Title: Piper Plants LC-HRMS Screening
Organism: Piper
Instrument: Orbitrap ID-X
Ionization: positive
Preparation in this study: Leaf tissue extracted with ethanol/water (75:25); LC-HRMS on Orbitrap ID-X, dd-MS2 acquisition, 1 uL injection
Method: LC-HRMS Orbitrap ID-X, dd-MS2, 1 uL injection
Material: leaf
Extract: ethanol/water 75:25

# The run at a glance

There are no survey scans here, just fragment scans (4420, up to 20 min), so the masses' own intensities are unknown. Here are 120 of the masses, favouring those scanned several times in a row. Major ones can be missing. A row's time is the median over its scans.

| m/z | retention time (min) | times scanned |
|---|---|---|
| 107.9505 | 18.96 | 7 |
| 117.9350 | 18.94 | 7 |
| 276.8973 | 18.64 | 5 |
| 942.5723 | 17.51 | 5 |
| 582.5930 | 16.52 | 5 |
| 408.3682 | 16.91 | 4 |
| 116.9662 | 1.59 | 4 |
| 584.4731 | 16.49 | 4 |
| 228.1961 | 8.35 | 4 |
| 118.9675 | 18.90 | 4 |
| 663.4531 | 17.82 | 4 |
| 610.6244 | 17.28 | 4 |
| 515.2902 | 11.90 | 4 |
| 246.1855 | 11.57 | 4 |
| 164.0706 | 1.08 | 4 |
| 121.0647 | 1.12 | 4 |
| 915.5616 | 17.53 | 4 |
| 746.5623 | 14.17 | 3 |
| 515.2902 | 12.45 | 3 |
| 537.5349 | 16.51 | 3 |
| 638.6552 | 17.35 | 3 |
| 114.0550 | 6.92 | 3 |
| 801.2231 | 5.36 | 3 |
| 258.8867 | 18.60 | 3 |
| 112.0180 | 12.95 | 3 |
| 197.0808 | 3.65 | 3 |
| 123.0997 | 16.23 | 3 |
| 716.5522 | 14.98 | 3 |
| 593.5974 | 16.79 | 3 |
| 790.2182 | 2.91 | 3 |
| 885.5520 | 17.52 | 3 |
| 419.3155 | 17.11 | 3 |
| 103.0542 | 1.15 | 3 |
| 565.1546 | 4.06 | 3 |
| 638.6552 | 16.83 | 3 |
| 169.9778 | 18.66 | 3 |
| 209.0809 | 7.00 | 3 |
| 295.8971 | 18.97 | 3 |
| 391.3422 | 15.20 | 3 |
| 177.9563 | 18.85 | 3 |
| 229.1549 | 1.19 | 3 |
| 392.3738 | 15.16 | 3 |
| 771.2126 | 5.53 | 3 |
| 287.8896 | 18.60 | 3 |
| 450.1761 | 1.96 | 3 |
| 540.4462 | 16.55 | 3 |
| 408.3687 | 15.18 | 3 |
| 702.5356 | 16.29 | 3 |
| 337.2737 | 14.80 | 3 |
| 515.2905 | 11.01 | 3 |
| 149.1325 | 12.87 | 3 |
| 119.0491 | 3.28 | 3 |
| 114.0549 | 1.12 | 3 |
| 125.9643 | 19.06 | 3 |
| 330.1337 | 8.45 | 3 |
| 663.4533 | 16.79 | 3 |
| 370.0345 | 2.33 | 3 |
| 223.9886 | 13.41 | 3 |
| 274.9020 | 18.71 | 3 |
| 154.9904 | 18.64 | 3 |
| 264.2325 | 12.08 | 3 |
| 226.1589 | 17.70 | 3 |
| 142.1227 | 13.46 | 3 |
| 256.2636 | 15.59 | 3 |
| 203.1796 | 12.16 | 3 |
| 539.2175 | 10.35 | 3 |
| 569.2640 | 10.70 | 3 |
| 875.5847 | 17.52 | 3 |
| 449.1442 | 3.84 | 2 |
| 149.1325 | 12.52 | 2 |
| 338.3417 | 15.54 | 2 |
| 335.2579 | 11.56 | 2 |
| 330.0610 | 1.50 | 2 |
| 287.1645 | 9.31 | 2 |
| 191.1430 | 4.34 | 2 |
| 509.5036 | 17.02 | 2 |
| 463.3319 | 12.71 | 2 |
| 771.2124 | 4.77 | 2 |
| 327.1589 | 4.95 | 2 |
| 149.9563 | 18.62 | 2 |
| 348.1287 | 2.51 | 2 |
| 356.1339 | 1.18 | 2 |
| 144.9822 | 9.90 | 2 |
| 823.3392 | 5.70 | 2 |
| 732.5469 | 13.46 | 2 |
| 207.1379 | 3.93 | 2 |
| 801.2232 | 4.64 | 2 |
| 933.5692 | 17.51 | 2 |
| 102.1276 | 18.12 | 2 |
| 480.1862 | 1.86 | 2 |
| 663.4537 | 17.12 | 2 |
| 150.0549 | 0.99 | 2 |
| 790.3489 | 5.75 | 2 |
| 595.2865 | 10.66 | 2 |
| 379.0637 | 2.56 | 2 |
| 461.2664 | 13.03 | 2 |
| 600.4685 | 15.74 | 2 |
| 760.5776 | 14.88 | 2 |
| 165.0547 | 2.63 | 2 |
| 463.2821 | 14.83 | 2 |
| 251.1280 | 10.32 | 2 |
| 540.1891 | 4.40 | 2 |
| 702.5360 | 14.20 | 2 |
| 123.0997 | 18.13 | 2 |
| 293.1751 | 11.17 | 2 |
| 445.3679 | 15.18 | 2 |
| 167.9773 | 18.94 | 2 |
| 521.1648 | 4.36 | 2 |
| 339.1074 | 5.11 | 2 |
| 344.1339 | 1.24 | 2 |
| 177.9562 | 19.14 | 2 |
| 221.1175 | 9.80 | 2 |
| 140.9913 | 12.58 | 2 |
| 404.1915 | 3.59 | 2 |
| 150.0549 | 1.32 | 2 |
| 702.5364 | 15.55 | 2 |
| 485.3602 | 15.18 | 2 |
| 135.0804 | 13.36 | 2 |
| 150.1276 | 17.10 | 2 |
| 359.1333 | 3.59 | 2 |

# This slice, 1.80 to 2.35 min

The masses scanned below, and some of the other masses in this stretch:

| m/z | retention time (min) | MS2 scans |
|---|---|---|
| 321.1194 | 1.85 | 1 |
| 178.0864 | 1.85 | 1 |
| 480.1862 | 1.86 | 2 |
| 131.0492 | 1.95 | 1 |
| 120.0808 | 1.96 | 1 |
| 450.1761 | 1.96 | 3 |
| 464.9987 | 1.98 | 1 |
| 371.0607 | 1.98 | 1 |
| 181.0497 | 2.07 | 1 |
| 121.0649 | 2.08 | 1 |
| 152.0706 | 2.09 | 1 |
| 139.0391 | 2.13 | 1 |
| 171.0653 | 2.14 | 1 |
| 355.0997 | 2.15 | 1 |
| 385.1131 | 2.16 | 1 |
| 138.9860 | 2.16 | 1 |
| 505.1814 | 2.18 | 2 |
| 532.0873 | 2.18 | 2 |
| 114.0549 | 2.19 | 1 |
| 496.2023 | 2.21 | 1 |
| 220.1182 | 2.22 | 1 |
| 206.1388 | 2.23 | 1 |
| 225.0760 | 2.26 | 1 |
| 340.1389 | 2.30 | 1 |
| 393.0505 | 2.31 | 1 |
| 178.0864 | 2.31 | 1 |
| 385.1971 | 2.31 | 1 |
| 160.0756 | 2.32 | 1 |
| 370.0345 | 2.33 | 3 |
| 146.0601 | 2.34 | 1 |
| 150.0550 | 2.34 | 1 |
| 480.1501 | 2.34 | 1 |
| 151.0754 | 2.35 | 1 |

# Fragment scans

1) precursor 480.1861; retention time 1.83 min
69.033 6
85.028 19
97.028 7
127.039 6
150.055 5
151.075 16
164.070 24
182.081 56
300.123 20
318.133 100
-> Ion C23H30NO10+, likely [M+H]+ of C23H29NO10; structure open. (p = 0.71).
Peak formulas, by exact mass: 318.133 = C17H20NO5+ | 300.123 = C17H18NO4+ | 182.081 = C9H12NO3+ | 164.070 = C9H10NO2+ | 151.075 = C9H11O2+ | 150.055 = C8H8NO2+ | 127.039 = C6H7O3+ | 97.028 = C5H5O2+ | 85.028 = C4H5O2+ | 69.033 = C4H5O+

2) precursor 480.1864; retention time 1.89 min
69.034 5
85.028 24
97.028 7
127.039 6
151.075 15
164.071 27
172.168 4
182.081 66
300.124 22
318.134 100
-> Ion formula C23H30NO10+; adduct and structure open. (p = 0.99).
Peak formulas, by exact mass: 318.134 = C17H20NO5+ | 300.124 = C17H18NO4+ | 182.081 = C9H12NO3+ | 164.071 = C9H10NO2+ | 151.075 = C9H11O2+ | 127.039 = C6H7O3+ | 97.028 = C5H5O2+ | 85.028 = C4H5O2+ | 69.034 = C4H5O+

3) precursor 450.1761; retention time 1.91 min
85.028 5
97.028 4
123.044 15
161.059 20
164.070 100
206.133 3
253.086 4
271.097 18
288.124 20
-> Ion C22H28NO9+, likely [M+H]+ of C22H27NO9; structure open. (p = 1.00). Class: Isoquinolines and derivatives.
Candidates for C22H27NO9 [M+H]+, with the chance of each: OCC1OC(Oc2cc(CC3NCCc4cc(O)c(O)cc43)ccc2O)C(O)C(O)C1O (in silico): 13% | OCC1OC(Oc2ccc(CC3NCCc4cc(O)c(O)cc43)cc2O)C(O)C(O)C1O (in silico): 4% | not listed: 83%
Peak formulas, by exact mass: 271.097 = C16H15O4+ | 164.070 = C9H10NO2+ | 161.059 = C10H9O2+ | 123.044 = C7H7O2+ | 85.028 = C4H5O2+

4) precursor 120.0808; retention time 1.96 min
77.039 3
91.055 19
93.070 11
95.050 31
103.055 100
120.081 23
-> Ion formula C8H10N+; adduct and structure open. (p = 1.00).
Peak formulas, by exact mass: 120.081 = C8H10N+ (precursor) | 103.055 = C8H7+ loss of NH3 | 93.070 = C7H9+ loss of HCN | 91.055 = C7H7+ loss of CH3N

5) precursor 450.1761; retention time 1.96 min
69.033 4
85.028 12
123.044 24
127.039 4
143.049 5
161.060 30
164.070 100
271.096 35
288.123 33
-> Ion formula C22H28NO9+; adduct and structure open. (p = 1.00).
Peak formulas, by exact mass: 288.123 = C16H18NO4+ | 271.096 = C16H15O4+ | 164.070 = C9H10NO2+ | 161.060 = C10H9O2+ | 143.049 = C10H7O+ | 123.044 = C7H7O2+ | 85.028 = C4H5O2+ | 69.033 = C4H5O+

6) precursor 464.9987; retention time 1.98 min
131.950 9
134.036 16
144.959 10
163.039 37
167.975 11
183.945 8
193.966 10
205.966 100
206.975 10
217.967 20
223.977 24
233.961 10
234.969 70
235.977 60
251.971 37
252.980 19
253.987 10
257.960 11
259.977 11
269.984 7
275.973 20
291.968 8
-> Likely inorganic or metal-containing ion. (p = 0.80)

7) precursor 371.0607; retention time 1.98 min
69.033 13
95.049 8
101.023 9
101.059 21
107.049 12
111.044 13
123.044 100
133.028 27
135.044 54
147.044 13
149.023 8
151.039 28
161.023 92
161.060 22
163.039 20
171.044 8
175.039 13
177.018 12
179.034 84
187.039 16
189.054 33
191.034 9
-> Ion formula C15H15O11+; adduct and structure open. (p = 0.99).
Peak formulas, by exact mass: 191.034 = C10H7O4+ | 189.054 = C11H9O3+ | 187.039 = C11H7O3+ | 179.034 = C9H7O4+ | 177.018 = C9H5O4+ | 175.039 = C10H7O3+ | 171.044 = C11H7O2+ | 163.039 = C9H7O3+ | 161.060 = C10H9O2+ | 161.023 = C9H5O3+ | 151.039 = C8H7O3+ | 149.023 = C8H5O3+ | 147.044 = C9H7O2+ | 135.044 = C8H7O2+ | 133.028 = C8H5O2+ | 123.044 = C7H7O2+ | 111.044 = C6H7O2+ | 107.049 = C7H7O+ | 101.059 = C5H9O2+ | 101.023 = C4H5O3+ | 95.049 = C6H7O+ | 69.033 = C4H5O+

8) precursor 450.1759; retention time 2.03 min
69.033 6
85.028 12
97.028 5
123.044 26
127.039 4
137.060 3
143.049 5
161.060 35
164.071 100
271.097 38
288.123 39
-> Ion C22H28NO9+, likely [M+H]+ of C22H27NO9; structure open. (p = 1.00). Class: Isoquinolines and derivatives.
Candidates for C22H27NO9 [M+H]+, with the chance of each: OCC1OC(Oc2cc(CC3NCCc4cc(O)c(O)cc43)ccc2O)C(O)C(O)C1O (in silico): 13% | OCC1OC(Oc2ccc(CC3NCCc4cc(O)c(O)cc43)cc2O)C(O)C(O)C1O (in silico): 4% | not listed: 83%
Peak formulas, by exact mass: 288.123 = C16H18NO4+ | 271.097 = C16H15O4+ | 164.071 = C9H10NO2+ | 161.060 = C10H9O2+ | 143.049 = C10H7O+ | 127.039 = C6H7O3+ | 123.044 = C7H7O2+ | 97.028 = C5H5O2+ | 85.028 = C4H5O2+ | 69.033 = C4H5O+

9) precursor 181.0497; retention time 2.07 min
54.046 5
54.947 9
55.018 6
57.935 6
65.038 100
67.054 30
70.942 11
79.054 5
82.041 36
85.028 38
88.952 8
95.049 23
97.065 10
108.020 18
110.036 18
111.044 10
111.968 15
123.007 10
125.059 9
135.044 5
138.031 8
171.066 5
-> Ion formula C9H9O4+; adduct and structure open. (p = 1.00).
Peak formulas, by exact mass: 135.044 = C8H7O2+ loss of CH2O2 | 125.059 = C7H9O2+ loss of C2O2 | 111.044 = C6H7O2+ loss of C3H2O2 | 110.036 = C6H6O2+• | 108.020 = C6H4O2+• | 97.065 = C6H9O+ loss of C3O3 | 95.049 = C6H7O+ loss of C3H2O3 | 85.028 = C4H5O2+ loss of C5H4O2 | 79.054 = C6H7+ | 67.054 = C5H7+ | 65.038 = C5H5+ | 55.018 = C3H3O+

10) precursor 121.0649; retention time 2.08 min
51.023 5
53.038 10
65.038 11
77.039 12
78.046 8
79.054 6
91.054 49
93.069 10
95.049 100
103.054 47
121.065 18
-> Ion formula C8H9O+; adduct and structure open. (p = 1.00).
Peak formulas, by exact mass: 121.065 = C8H9O+ (precursor) | 103.054 = C8H7+ loss of H2O | 95.049 = C6H7O+ loss of C2H2 | 93.069 = C7H9+ loss of CO | 91.054 = C7H7+ loss of CH2O | 79.054 = C6H7+ loss of C2H2O | 77.039 = C6H5+ loss of C2H4O | 65.038 = C5H5+ loss of C3H4O | 53.038 = C4H5+ loss of C4H4O | 51.023 = C4H3+ loss of C4H6O

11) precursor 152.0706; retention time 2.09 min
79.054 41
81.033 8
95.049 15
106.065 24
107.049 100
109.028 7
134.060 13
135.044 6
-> Ion formula C8H10NO2+; adduct and structure open. (p = 1.00).
Candidates for C8H11NO3 [M+H-H2O]+, with the chance of each: Norepinephrine, NCC(O)c1ccc(O)c(O)c1: 42% | 2-(2-amino-1-hydroxyethyl)benzene-1,4-diol, NCC(O)c1cc(O)ccc1O: 3% | not listed: 55%
Peak formulas, by exact mass: 135.044 = C8H7O2+ loss of NH3 | 134.060 = C8H8NO+ loss of H2O | 109.028 = C6H5O2+ loss of C2H5N | 107.049 = C7H7O+ loss of CH3NO | 106.065 = C7H8N+ loss of CH2O2 | 95.049 = C6H7O+ loss of C2H3NO | 81.033 = C5H5O+ loss of C3H5NO | 79.054 = C6H7+ loss of C2H3NO2

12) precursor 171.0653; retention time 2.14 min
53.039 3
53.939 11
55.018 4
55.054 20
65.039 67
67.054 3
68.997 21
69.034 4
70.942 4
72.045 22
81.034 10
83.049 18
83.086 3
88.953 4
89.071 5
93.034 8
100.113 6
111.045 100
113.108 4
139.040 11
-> Ion C8H11O4+, likely [M+H]+ of C8H10O4; structure open. (p = 0.99).
Peak formulas, by exact mass: 111.045 = C6H7O2+ loss of C2H4O2 | 93.034 = C6H5O+ loss of C2H6O3 | 83.049 = C5H7O+ loss of C3H4O3 | 81.034 = C5H5O+ loss of C3H6O3 | 68.997 = C3HO2+ | 65.039 = C5H5+ | 55.054 = C4H7+ | 55.018 = C3H3O+

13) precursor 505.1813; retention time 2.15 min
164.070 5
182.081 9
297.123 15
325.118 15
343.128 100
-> Ion C24H29N2O10+, likely [M+H]+ of C24H28N2O10; structure open. (p = 0.95).
Peak formulas, by exact mass: 343.128 = C18H19N2O5+ | 325.118 = C18H17N2O4+ | 297.123 = C17H17N2O3+ | 182.081 = C9H12NO3+ | 164.070 = C9H10NO2+

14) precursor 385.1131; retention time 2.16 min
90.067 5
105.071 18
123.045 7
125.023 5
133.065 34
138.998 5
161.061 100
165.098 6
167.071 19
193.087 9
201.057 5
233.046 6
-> Ion formula probably C17H21O10+. Another ion of the same compound would help confirm this.

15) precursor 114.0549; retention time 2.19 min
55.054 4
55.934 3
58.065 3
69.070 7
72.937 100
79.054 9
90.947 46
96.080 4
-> Ion formula probably C5H8NO2+. Much of the strong signal is not assigned to this ion.

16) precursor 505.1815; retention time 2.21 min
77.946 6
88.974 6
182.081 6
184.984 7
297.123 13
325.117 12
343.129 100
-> Ion C24H29N2O10+, likely [M+H]+ of C24H28N2O10; structure open. (p = 0.95).
Peak formulas, by exact mass: 343.129 = C18H19N2O5+ | 325.117 = C18H17N2O4+ | 297.123 = C17H17N2O3+ | 182.081 = C9H12NO3+

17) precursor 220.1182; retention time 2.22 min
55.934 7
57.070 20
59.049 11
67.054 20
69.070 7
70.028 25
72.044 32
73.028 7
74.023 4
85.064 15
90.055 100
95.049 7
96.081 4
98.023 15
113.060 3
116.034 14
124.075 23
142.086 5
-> pantothenic acid, C9H17NO5, [M+H]+, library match (level 2). SMILES CC(C)(CO)C(O)C(=O)NCCC(=O)O.
Peak formulas, by exact mass: 142.086 = C7H12NO2+ loss of C2H6O3 | 124.075 = C7H10NO+ | 116.034 = C4H6NO3+ from *C(=O)NCCC(=O)O | 113.060 = C6H9O2+ | 98.023 = C4H4NO2+ | 96.081 = C6H10N+ | 95.049 = C6H7O+ | 90.055 = C3H8NO2+ | 85.064 = C5H9O+ | 74.023 = C2H4NO2+ | 73.028 = C3H5O2+ | 72.044 = C3H6NO+ | 70.028 = C3H4NO+ | 69.070 = C5H9+ | 67.054 = C5H7+ | 59.049 = C3H7O+ | 57.070 = C4H9+

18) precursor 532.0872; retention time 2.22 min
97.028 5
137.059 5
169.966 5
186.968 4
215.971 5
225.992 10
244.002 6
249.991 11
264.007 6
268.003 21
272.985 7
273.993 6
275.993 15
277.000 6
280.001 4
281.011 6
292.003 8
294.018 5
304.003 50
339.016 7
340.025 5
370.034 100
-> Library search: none. No formula scored well. Mass differences fit C6H10O5 to 370.034. Low-mass fragments fit 97.028 C5H5O2+.

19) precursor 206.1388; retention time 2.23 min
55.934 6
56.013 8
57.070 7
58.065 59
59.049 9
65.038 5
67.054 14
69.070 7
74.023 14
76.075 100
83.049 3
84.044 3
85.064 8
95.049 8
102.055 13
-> Neutral formula C9H19NO4 ([M+H]+); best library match Dexpanthenol, SMILES C(CO)CNC(=O)C(O)C(C)(C)CO.
Peak formulas, by exact mass: 102.055 = C4H8NO2+ from *C(=O)NCCCO | 95.049 = C6H7O+ | 85.064 = C5H9O+ | 84.044 = C4H6NO+ | 83.049 = C5H7O+ | 76.075 = C3H10NO+ | 74.023 = C2H4NO2+ | 69.070 = C5H9+ | 67.054 = C5H7+ | 65.038 = C5H5+ | 59.049 = C3H7O+ | 58.065 = C3H8N+ | 57.070 = C4H9+ | 56.013 = C2H2NO+

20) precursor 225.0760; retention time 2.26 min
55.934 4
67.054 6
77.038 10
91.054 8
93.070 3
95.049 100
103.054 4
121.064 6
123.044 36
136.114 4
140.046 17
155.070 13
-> Ion C11H13O5+, likely [M+H]+ of C11H12O5; structure open. (p = 0.97).
Candidates for C11H12O5 [M+H]+, with the chance of each: COc1cc(C=O)cc(OC)c1OC(C)=O: 30% | not listed: 70%
Peak formulas, by exact mass: 155.070 = C8H11O3+ loss of C3H2O2 | 140.046 = C7H8O3+• | 123.044 = C7H7O2+ | 121.064 = C8H9O+ | 95.049 = C6H7O+ | 91.054 = C7H7+ | 77.038 = C6H5+ | 67.054 = C5H7+

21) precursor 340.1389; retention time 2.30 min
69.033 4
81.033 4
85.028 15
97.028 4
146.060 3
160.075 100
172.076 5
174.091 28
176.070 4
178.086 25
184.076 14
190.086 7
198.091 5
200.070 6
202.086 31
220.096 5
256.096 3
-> Ion C16H22NO7+, likely [M+H]+ of C16H21NO7; structure open. (p = 0.95).
Candidates for C16H21NO7 [M+H]+, with the chance of each: OCC1OC(N2c3ccccc3C3(O)CCOC23)C(O)C(O)C1O: 22% | not listed: 78%
Peak formulas, by exact mass: 220.096 = C12H14NO3+ | 202.086 = C12H12NO2+ | 198.091 = C13H12NO+ | 190.086 = C11H12NO2+ | 184.076 = C12H10NO+ | 178.086 = C10H12NO2+ | 174.091 = C11H12NO+ | 172.076 = C11H10NO+ | 160.075 = C10H10NO+ | 97.028 = C5H5O2+ | 85.028 = C4H5O2+

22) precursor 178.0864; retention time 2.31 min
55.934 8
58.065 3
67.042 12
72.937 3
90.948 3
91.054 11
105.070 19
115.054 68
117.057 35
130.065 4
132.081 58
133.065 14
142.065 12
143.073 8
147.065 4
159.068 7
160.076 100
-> Ion formula C10H12NO2+; adduct and structure open. (p = 1.00). Class: Indoles and derivatives.
Peak formulas, by exact mass: 160.076 = C10H10NO+ loss of H2O | 142.065 = C10H8N+ loss of 2 H2O | 133.065 = C9H9O+ loss of CH3NO | 132.081 = C9H10N+ loss of CH2O2 | 117.057 = C8H7N+• | 115.054 = C9H7+ loss of CH5NO2 | 105.070 = C8H9+ loss of C2H3NO2 | 91.054 = C7H7+ loss of C3H5NO2

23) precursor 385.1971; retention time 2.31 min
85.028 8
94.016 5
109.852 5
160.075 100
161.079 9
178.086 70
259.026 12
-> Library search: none. Formula candidates: C18H29N2O7+ 0.37. Low-mass fragments fit 85.028 C4H5O2+.

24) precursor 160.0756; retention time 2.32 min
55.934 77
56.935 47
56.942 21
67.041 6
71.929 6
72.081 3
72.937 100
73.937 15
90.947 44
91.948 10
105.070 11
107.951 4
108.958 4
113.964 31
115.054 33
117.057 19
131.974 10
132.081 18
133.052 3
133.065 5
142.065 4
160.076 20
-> Likely inorganic or metal-containing ion. (p = 0.80)

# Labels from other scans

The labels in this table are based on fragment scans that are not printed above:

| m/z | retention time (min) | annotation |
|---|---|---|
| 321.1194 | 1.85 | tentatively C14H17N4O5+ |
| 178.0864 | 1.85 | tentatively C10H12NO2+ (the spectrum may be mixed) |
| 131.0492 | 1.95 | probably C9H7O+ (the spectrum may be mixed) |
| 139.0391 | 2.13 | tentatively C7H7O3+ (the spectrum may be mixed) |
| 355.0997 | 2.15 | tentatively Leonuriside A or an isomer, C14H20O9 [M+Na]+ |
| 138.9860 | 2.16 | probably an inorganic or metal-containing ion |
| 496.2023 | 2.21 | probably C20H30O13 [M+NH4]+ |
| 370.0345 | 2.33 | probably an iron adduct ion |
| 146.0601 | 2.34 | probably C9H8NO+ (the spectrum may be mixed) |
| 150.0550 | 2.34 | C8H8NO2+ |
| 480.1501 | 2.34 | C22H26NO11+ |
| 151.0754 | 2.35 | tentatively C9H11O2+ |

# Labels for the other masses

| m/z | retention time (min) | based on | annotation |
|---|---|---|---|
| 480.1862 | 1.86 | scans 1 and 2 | probably C23H29NO10 [M+H]+ |
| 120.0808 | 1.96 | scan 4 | C8H10N+ |
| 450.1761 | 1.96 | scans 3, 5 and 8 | probably C22H27NO9 [M+H]+ |
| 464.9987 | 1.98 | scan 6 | probably an inorganic or metal-containing ion |
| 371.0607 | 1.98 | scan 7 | C15H15O11+ |
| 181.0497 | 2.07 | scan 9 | C9H9O4+ |
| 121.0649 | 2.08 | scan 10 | C8H9O+ |
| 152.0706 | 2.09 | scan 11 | C8H10NO2+ |
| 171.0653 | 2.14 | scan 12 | probably C8H10O4 [M+H]+ |
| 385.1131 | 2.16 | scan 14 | tentatively C17H21O10+ |
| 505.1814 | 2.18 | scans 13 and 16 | probably C24H28N2O10 [M+H]+ |
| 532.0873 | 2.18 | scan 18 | unassigned |
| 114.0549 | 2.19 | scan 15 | tentatively C5H8NO2+ (the spectrum may be mixed) |
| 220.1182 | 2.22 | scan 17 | putatively pantothenic acid, C9H17NO5 [M+H]+ |
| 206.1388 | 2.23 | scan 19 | putatively Dexpanthenol, C9H19NO4 [M+H]+ |
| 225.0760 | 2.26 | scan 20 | probably C11H12O5 [M+H]+ |
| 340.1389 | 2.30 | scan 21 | probably C16H21NO7 [M+H]+ |
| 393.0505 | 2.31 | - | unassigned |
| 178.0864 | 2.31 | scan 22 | C10H12NO2+ |
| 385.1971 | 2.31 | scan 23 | unassigned |
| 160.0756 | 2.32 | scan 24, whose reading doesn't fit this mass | unassigned |